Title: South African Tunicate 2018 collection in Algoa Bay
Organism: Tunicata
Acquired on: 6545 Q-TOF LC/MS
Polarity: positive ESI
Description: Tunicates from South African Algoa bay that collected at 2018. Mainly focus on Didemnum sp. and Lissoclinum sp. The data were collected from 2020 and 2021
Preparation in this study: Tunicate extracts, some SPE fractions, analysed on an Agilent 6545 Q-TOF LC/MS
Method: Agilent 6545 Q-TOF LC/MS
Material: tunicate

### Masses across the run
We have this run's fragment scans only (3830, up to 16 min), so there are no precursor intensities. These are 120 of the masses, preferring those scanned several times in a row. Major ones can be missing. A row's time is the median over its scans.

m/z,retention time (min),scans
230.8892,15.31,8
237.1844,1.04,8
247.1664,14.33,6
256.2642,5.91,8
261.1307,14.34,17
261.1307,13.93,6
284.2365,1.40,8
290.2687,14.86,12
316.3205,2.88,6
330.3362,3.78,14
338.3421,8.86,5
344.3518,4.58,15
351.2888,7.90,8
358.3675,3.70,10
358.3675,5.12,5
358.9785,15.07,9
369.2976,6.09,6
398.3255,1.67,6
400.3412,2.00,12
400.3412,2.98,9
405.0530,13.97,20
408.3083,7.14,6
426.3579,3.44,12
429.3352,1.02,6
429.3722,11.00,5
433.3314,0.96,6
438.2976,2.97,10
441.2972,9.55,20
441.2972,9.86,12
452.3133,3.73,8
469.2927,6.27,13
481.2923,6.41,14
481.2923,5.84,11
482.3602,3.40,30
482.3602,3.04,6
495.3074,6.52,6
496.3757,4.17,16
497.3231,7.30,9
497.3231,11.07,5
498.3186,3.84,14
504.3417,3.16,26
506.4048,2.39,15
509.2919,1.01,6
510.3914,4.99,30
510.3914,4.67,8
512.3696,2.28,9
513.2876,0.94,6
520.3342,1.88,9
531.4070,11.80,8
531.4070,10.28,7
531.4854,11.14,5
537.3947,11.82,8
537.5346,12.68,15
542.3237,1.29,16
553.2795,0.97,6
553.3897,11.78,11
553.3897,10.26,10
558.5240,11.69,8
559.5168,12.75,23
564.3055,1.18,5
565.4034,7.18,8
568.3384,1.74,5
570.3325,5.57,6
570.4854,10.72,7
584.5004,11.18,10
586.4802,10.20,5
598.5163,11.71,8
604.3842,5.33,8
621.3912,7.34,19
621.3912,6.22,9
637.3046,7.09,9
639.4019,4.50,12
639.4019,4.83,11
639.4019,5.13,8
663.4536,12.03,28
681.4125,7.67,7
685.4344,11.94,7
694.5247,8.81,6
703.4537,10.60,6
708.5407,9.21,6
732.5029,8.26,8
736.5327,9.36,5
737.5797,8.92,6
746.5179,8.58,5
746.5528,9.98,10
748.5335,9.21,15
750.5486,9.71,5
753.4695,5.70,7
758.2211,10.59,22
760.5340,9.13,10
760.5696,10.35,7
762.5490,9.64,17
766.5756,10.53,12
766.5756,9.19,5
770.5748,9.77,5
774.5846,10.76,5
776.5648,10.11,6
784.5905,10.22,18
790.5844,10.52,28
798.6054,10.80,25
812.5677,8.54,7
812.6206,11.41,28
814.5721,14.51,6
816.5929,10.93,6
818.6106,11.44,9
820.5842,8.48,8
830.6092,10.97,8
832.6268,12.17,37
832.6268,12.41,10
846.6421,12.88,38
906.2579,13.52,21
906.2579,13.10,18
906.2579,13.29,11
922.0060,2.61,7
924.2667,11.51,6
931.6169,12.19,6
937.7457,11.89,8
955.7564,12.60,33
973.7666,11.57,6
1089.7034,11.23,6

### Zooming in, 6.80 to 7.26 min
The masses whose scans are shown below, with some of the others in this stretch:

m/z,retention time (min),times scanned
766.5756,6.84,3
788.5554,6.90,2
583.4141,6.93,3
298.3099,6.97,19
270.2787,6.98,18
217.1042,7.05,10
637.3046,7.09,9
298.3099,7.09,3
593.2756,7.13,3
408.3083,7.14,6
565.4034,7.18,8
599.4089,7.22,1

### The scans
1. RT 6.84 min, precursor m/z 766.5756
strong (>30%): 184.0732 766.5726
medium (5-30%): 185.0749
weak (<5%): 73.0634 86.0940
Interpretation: [M+H]+ of PC O-36:5, C44H80NO7P (rule-based lipid annotation).
Peaks:
  m/z 184.0732 C5H15NO4P+
  m/z 766.5726 C44H81NO7P+ (precursor)

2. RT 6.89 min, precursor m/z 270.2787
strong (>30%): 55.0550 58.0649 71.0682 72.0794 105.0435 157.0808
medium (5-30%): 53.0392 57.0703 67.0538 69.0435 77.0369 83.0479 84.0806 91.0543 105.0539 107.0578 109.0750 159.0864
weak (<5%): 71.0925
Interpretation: Ion formula probably C17H36NO+.

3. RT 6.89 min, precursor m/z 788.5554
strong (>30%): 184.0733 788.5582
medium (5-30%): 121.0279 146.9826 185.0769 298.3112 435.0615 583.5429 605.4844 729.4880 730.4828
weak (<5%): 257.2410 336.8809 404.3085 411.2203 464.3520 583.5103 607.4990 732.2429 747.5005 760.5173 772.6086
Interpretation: Elutes with scan 1, and the two masses fit one molecule, C44H80NO7P, as [M+H]+ there and [M+Na]+ here. So this ion is probably C44H80NNaO7P+.
Peaks:
  m/z 121.0279 C7H5O2+
  m/z 146.9826 C2H5NaO4P+
  m/z 298.3112 C19H40NO+
  m/z 788.5582 C44H80NNaO7P+ (precursor)

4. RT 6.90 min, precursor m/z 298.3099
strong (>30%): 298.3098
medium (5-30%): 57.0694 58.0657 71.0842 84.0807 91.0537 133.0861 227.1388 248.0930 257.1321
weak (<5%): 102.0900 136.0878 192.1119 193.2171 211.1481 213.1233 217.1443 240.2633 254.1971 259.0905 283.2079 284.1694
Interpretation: Likely formula C19H39NO ([M+H]+, ion C19H40NO+).

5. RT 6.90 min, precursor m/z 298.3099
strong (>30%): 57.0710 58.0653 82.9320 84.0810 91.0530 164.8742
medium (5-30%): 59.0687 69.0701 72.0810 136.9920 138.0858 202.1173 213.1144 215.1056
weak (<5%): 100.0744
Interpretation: Ion formula C19H40NO+; adduct and structure open. A better scan would help confirm this.

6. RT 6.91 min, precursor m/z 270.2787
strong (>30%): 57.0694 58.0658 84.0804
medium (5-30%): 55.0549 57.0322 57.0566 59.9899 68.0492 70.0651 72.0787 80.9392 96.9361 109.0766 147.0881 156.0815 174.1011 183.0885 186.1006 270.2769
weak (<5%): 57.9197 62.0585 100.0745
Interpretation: Likely formula C17H35NO ([M+H]+, ion C17H36NO+). A better scan would help confirm this. Confidence 0.72.
Peaks:
  m/z 55.0549 C4H7+
  m/z 57.0694 C4H9+
  m/z 58.0658 C3H8N+
  m/z 68.0492 C4H6N+
  m/z 70.0651 C4H8N+
  m/z 84.0804 C5H10N+
  m/z 270.2769 C17H36NO+ (precursor)

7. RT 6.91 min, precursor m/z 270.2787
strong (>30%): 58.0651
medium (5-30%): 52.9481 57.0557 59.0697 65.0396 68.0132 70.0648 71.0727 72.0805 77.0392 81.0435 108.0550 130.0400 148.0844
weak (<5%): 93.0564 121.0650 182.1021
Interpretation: Likely formula C17H36NO ([M]+, ion C17H36NO+). A better scan would help confirm this. Confidence 0.82.
Peaks:
  m/z 58.0651 C3H8N+
  m/z 70.0648 C4H8N+
  m/z 72.0805 C4H10N+
Ranked candidates for C17H36NO [M]+:
  dodecyl-[(E)-3-hydroxyprop-1-enyl]-dimethylazanium, CCCCCCCCCCCC[N+](C)(C)C=CCO, p=24%
  dodecyl-dimethyl-(oxiran-2-ylmethyl)azanium, CCCCCCCCCCCC[N+](C)(C)CC1CO1, p=9%
  dodecyl-dimethyl-(2-oxopropyl)azanium, CCCCCCCCCCCC[N+](C)(C)CC(C)=O, p=3%
  other, p=64%

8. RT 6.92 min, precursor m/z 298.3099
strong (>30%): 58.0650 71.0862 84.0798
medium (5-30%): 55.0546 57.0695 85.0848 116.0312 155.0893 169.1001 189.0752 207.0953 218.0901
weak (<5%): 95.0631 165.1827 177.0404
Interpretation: Likely formula C19H39NO ([M+H]+, ion C19H40NO+). A better scan would help confirm this. Confidence 0.73.
Peaks:
  m/z 55.0546 C4H7+
  m/z 57.0695 C4H9+
  m/z 58.0650 C3H8N+
  m/z 71.0862 C5H11+
  m/z 84.0798 C5H10N+
Ranked candidates for C19H39NO [M+H]+:
  Tridemorph, CCCCCCCCCCCCCN1CC(C)OC(C)C1, p=11%
  other, p=89%

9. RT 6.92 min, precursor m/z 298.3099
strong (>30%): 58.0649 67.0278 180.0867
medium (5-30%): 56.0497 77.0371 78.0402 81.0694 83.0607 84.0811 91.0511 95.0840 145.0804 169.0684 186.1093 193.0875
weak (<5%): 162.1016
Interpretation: Ion formula probably C19H40NO+. Much of the strong signal is not assigned to this ion.

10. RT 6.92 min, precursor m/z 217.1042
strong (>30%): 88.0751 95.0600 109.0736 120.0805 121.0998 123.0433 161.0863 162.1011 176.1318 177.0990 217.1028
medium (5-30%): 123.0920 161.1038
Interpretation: Small ions: 120.0805 C8H10N+, 95.0600 C5H7N2+, 88.0751 C4H10NO+. Commonly read as 120.0805 (phenylalanine immonium), though other structures fit. No formula scored well. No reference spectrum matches.

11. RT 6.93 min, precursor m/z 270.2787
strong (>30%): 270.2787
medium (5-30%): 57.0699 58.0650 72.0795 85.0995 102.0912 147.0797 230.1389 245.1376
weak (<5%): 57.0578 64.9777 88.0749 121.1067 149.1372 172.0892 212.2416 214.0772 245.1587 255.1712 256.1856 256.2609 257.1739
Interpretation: Ion formula probably C17H36NO+. Confidence 0.71.
Peaks:
  m/z 57.0699 C4H9+
  m/z 58.0650 C3H8N+
  m/z 88.0749 C4H10NO+
  m/z 102.0912 C5H12NO+
  m/z 270.2787 C17H36NO+ (precursor)

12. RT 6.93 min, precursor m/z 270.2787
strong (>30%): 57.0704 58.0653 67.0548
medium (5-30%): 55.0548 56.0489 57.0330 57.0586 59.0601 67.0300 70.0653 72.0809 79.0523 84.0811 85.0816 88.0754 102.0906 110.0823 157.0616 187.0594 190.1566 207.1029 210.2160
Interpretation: Likely formula C17H35NO ([M+H]+, ion C17H36NO+). Confidence 0.77.
Peaks:
  m/z 55.0548 C4H7+
  m/z 56.0489 C3H6N+
  m/z 57.0330 C3H5O+
  m/z 57.0704 C4H9+
  m/z 58.0653 C3H8N+
  m/z 67.0548 C5H7+
  m/z 70.0653 C4H8N+
  m/z 72.0809 C4H10N+
  m/z 84.0811 C5H10N+
  m/z 88.0754 C4H10NO+
  m/z 102.0906 C5H12NO+

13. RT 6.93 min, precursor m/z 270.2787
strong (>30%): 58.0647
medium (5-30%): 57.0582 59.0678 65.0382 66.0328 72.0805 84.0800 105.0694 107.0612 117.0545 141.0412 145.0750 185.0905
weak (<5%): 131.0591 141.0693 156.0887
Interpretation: Ion formula probably C17H36NO+. Confidence 0.68.
Peaks:
  m/z 58.0647 C3H8N+
  m/z 65.0382 C5H5+
  m/z 72.0805 C4H10N+
  m/z 84.0800 C5H10N+

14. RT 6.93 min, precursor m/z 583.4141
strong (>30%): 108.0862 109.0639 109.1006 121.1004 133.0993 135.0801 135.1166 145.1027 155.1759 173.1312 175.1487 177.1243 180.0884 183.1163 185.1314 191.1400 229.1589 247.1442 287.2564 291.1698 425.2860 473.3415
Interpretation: Ion formula probably C40H55O3+.

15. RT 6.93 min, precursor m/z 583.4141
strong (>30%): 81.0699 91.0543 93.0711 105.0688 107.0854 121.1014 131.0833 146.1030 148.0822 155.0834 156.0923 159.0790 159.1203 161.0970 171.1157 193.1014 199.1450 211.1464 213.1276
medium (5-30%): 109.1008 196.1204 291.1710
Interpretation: Small ions: 121.1014 C9H13+, 109.1008 C8H13+, 107.0854 C8H11+, 91.0543 C7H7+, 81.0699 C6H9+. Commonly read as 91.0543 (benzyl or tropylium), though other structures fit. No formula scored well. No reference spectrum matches.

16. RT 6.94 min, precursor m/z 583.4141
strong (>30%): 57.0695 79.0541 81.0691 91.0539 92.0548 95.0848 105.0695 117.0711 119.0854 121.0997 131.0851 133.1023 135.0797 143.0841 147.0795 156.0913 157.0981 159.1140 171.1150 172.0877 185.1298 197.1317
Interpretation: Small ions: 131.0851 C10H11+, 119.0854 C9H11+, 105.0695 C8H9+, 95.0848 C7H11+, 91.0539 C7H7+, 81.0691 C6H9+, 79.0541 C6H7+, 57.0695 C4H9+. Commonly read as 91.0539 (benzyl or tropylium), though other structures fit. No formula scored well. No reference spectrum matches.

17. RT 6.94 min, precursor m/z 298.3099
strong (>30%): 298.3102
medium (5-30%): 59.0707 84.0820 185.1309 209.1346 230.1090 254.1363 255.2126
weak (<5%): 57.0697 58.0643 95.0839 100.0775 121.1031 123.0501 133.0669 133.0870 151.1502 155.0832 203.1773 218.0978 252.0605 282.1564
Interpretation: Ion formula probably C19H40NO+.

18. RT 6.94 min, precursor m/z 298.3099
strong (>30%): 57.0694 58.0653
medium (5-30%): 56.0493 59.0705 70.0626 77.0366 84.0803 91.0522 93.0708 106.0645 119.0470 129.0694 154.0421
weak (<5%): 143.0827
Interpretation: Ion formula C19H40NO+; adduct and structure open. Confidence 0.99.
Peaks:
  m/z 56.0493 C3H6N+
  m/z 57.0694 C4H9+
  m/z 58.0653 C3H8N+
  m/z 84.0803 C5H10N+
  m/z 93.0708 C7H9+
Ranked candidates for C19H40NO [M]+:
  dimethyl-(oxiran-2-ylmethyl)-tetradecylazanium, CCCCCCCCCCCCCC[N+](C)(C)CC1CO1, p=13%
  other, p=87%

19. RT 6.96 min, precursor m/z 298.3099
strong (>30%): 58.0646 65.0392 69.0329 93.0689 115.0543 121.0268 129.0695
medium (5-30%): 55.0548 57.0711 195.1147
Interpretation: Likely formula C19H39NO ([M+H]+, ion C19H40NO+). Confidence 0.73.
Peaks:
  m/z 55.0548 C4H7+
  m/z 58.0646 C3H8N+
  m/z 65.0392 C5H5+
  m/z 69.0329 C4H5O+
  m/z 93.0689 C7H9+
Ranked candidates for C19H39NO [M+H]+:
  Tridemorph, CCCCCCCCCCCCCN1CC(C)OC(C)C1, p=39%
  other, p=61%

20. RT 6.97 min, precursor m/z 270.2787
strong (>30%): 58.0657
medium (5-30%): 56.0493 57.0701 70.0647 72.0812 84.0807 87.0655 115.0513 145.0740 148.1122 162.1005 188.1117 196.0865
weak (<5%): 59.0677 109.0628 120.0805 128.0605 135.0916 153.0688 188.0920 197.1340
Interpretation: Ion formula C17H36NO+; adduct and structure open. Confidence 1.00.
Peaks:
  m/z 56.0493 C3H6N+
  m/z 57.0701 C4H9+
  m/z 58.0657 C3H8N+
  m/z 70.0647 C4H8N+
  m/z 72.0812 C4H10N+
  m/z 84.0807 C5H10N+

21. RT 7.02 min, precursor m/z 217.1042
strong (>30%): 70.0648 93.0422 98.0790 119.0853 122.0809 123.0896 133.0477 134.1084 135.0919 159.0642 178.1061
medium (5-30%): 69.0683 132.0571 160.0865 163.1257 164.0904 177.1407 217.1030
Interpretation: Small ions: 122.0809 C4H12NO3+, 119.0853 C9H11+, 70.0648 C4H8N+. Commonly read as 70.0648 (proline immonium), though other structures fit. No formula scored well. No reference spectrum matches.

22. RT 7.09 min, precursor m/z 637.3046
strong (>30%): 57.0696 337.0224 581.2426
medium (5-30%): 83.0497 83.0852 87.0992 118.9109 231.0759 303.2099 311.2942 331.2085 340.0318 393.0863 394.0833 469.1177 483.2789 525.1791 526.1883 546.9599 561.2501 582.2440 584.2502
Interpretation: Ion formula probably C23H46N6NaO13+. Confidence 0.88.
Peaks:
  m/z 57.0696 C4H9+
  m/z 83.0497 C5H7O+
  m/z 83.0852 C6H11+
  m/z 231.0759 C12H11N2O3+

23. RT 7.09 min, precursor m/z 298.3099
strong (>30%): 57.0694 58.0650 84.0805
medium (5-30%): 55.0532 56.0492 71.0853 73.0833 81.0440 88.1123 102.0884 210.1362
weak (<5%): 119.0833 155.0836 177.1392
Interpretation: Ion formula C19H40NO+; adduct and structure open. Confidence 0.99.
Peaks:
  m/z 56.0492 C3H6N+
  m/z 57.0694 C4H9+
  m/z 58.0650 C3H8N+
  m/z 71.0853 C5H11+
  m/z 84.0805 C5H10N+
  m/z 88.1123 C5H14N+
Ranked candidates for C19H40NO [M]+:
  dimethyl-(oxiran-2-ylmethyl)-tetradecylazanium, CCCCCCCCCCCCCC[N+](C)(C)CC1CO1, p=13%
  other, p=87%

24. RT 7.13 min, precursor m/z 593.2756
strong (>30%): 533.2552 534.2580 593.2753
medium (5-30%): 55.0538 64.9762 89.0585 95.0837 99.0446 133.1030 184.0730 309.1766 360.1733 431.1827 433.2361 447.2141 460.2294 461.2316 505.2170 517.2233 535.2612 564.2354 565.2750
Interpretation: Ion formula probably C35H37N4O5+. Confidence 0.57.
Peaks:
  m/z 55.0538 C4H7+
  m/z 99.0446 C5H7O2+
  m/z 360.1733 C27H22N+
  m/z 460.2294 C32H30NO2+
  m/z 505.2170 C35H27N3O+•
  m/z 517.2233 C32H29N4O3+ loss of C3H8O2
  m/z 533.2552 C33H33N4O3+ loss of C2H4O2
  m/z 564.2354 C33H32N4O5+•
  m/z 593.2753 C35H37N4O5+ (precursor)

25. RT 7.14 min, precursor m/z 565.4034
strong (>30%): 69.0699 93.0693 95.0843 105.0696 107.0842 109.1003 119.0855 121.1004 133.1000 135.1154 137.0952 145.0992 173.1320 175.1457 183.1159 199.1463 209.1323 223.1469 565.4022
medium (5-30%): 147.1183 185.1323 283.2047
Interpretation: Ion formula C40H53O2+; adduct and structure open. Confidence 0.90. Class: Prenol lipids.
Peaks:
  m/z 69.0699 C5H9+
  m/z 93.0693 C7H9+
  m/z 105.0696 C8H9+
  m/z 109.1003 C8H13+
  m/z 119.0855 C9H11+
  m/z 121.1004 C9H13+
  m/z 137.0952 C9H13O+
  m/z 173.1320 C13H17+
  m/z 183.1159 C14H15+
  m/z 185.1323 C14H17+
  m/z 209.1323 C16H17+
  m/z 223.1469 C17H19+
  m/z 283.2047 C20H27O+
  m/z 565.4022 C40H53O2+ (precursor)

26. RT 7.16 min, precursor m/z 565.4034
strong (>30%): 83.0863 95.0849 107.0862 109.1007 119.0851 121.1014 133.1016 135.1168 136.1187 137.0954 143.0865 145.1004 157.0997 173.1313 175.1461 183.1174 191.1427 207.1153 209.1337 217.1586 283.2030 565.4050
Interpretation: Ion formula C40H53O2+; adduct and structure open. Confidence 0.95.
Peaks:
  m/z 83.0863 C6H11+
  m/z 95.0849 C7H11+
  m/z 107.0862 C8H11+
  m/z 109.1007 C8H13+
  m/z 119.0851 C9H11+
  m/z 121.1014 C9H13+
  m/z 133.1016 C10H13+
  m/z 135.1168 C10H15+
  m/z 137.0954 C9H13O+
  m/z 145.1004 C11H13+
  m/z 183.1174 C14H15+
  m/z 191.1427 C13H19O+
  m/z 217.1586 C15H21O+
  m/z 565.4050 C40H53O2+ (precursor)

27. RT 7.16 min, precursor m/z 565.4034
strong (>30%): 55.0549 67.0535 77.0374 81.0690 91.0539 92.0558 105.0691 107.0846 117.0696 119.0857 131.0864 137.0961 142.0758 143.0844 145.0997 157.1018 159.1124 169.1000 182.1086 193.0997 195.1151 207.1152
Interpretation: Ion formula C40H53O2+; adduct and structure open. Confidence 0.98. Class: Prenol lipids.
Peaks:
  m/z 55.0549 C4H7+
  m/z 67.0535 C5H7+
  m/z 81.0690 C6H9+
  m/z 91.0539 C7H7+
  m/z 105.0691 C8H9+
  m/z 107.0846 C8H11+
  m/z 117.0696 C9H9+
  m/z 119.0857 C9H11+
  m/z 131.0864 C10H11+
  m/z 137.0961 C9H13O+
  m/z 157.1018 C12H13+
  m/z 182.1086 C14H14+•
Ranked candidates for C40H52O2 [M+H]+:
  Canthaxanthin (Euglenanone), CC(C=CC=C(C)C=CC1=C(C)C(=O)CCC1(C)C)=CC=CC=C(C)C=CC=C(C)C=CC1=C(C)C(=O)CCC1(C)C, p=24%
  CC(C=CC=C(C)C=CC1=C(C)C(=O)C(O)=CC1(C)C)=CC=CC=C(C)C=CC=C(C)C=CC1C(C)=CCCC1(C)C, p=4%
  e,e-carotene-3,3'-dione, CC(C=CC=C(C)C=CC1C(C)=CC(=O)CC1(C)C)=CC=CC=C(C)C=CC=C(C)C=CC1C(C)=CC(=O)CC1(C)C, p=3%
  other, p=69%

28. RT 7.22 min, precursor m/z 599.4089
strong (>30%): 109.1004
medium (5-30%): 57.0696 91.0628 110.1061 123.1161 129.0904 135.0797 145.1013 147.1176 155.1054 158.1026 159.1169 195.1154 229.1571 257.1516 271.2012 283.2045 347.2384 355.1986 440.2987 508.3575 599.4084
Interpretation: Small ions: 159.1169 C12H15+, 147.1176 C11H15+, 145.1013 C11H13+, 123.1161 C9H15+, 109.1004 C8H13+, 57.0696 C4H9+. No formula scored well. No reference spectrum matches.

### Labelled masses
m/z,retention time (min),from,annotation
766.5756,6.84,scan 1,"PC O-36:5, C44H80NO7P [M+H]+"
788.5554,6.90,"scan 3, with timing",probably [M+Na]+ of the molecule that gives 766.5756 (PC O-36:5)
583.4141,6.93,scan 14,tentatively C40H55O3+
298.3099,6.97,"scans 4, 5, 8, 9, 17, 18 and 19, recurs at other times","probably C19H39NO [M+H]+ (perhaps background, or a peak's tail)"
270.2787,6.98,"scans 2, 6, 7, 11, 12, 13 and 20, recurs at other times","probably C17H35NO [M+H]+ (perhaps background, or a peak's tail)"
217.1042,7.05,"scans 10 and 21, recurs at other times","unknown (perhaps background, or a peak's tail)"
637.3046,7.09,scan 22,tentatively C23H46N6NaO13+
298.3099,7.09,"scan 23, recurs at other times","C19H40NO+ (perhaps background, or a peak's tail)"
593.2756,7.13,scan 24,tentatively C35H37N4O5+
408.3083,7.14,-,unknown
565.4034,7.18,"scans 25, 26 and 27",C40H53O2+
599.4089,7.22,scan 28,unknown

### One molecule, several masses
- At 6.84 min, 2 masses probably come from one molecule, PC O-36:5 (C44H80NO7P): 766.5756 [M+H]+ and 788.5554 [M+Na]+.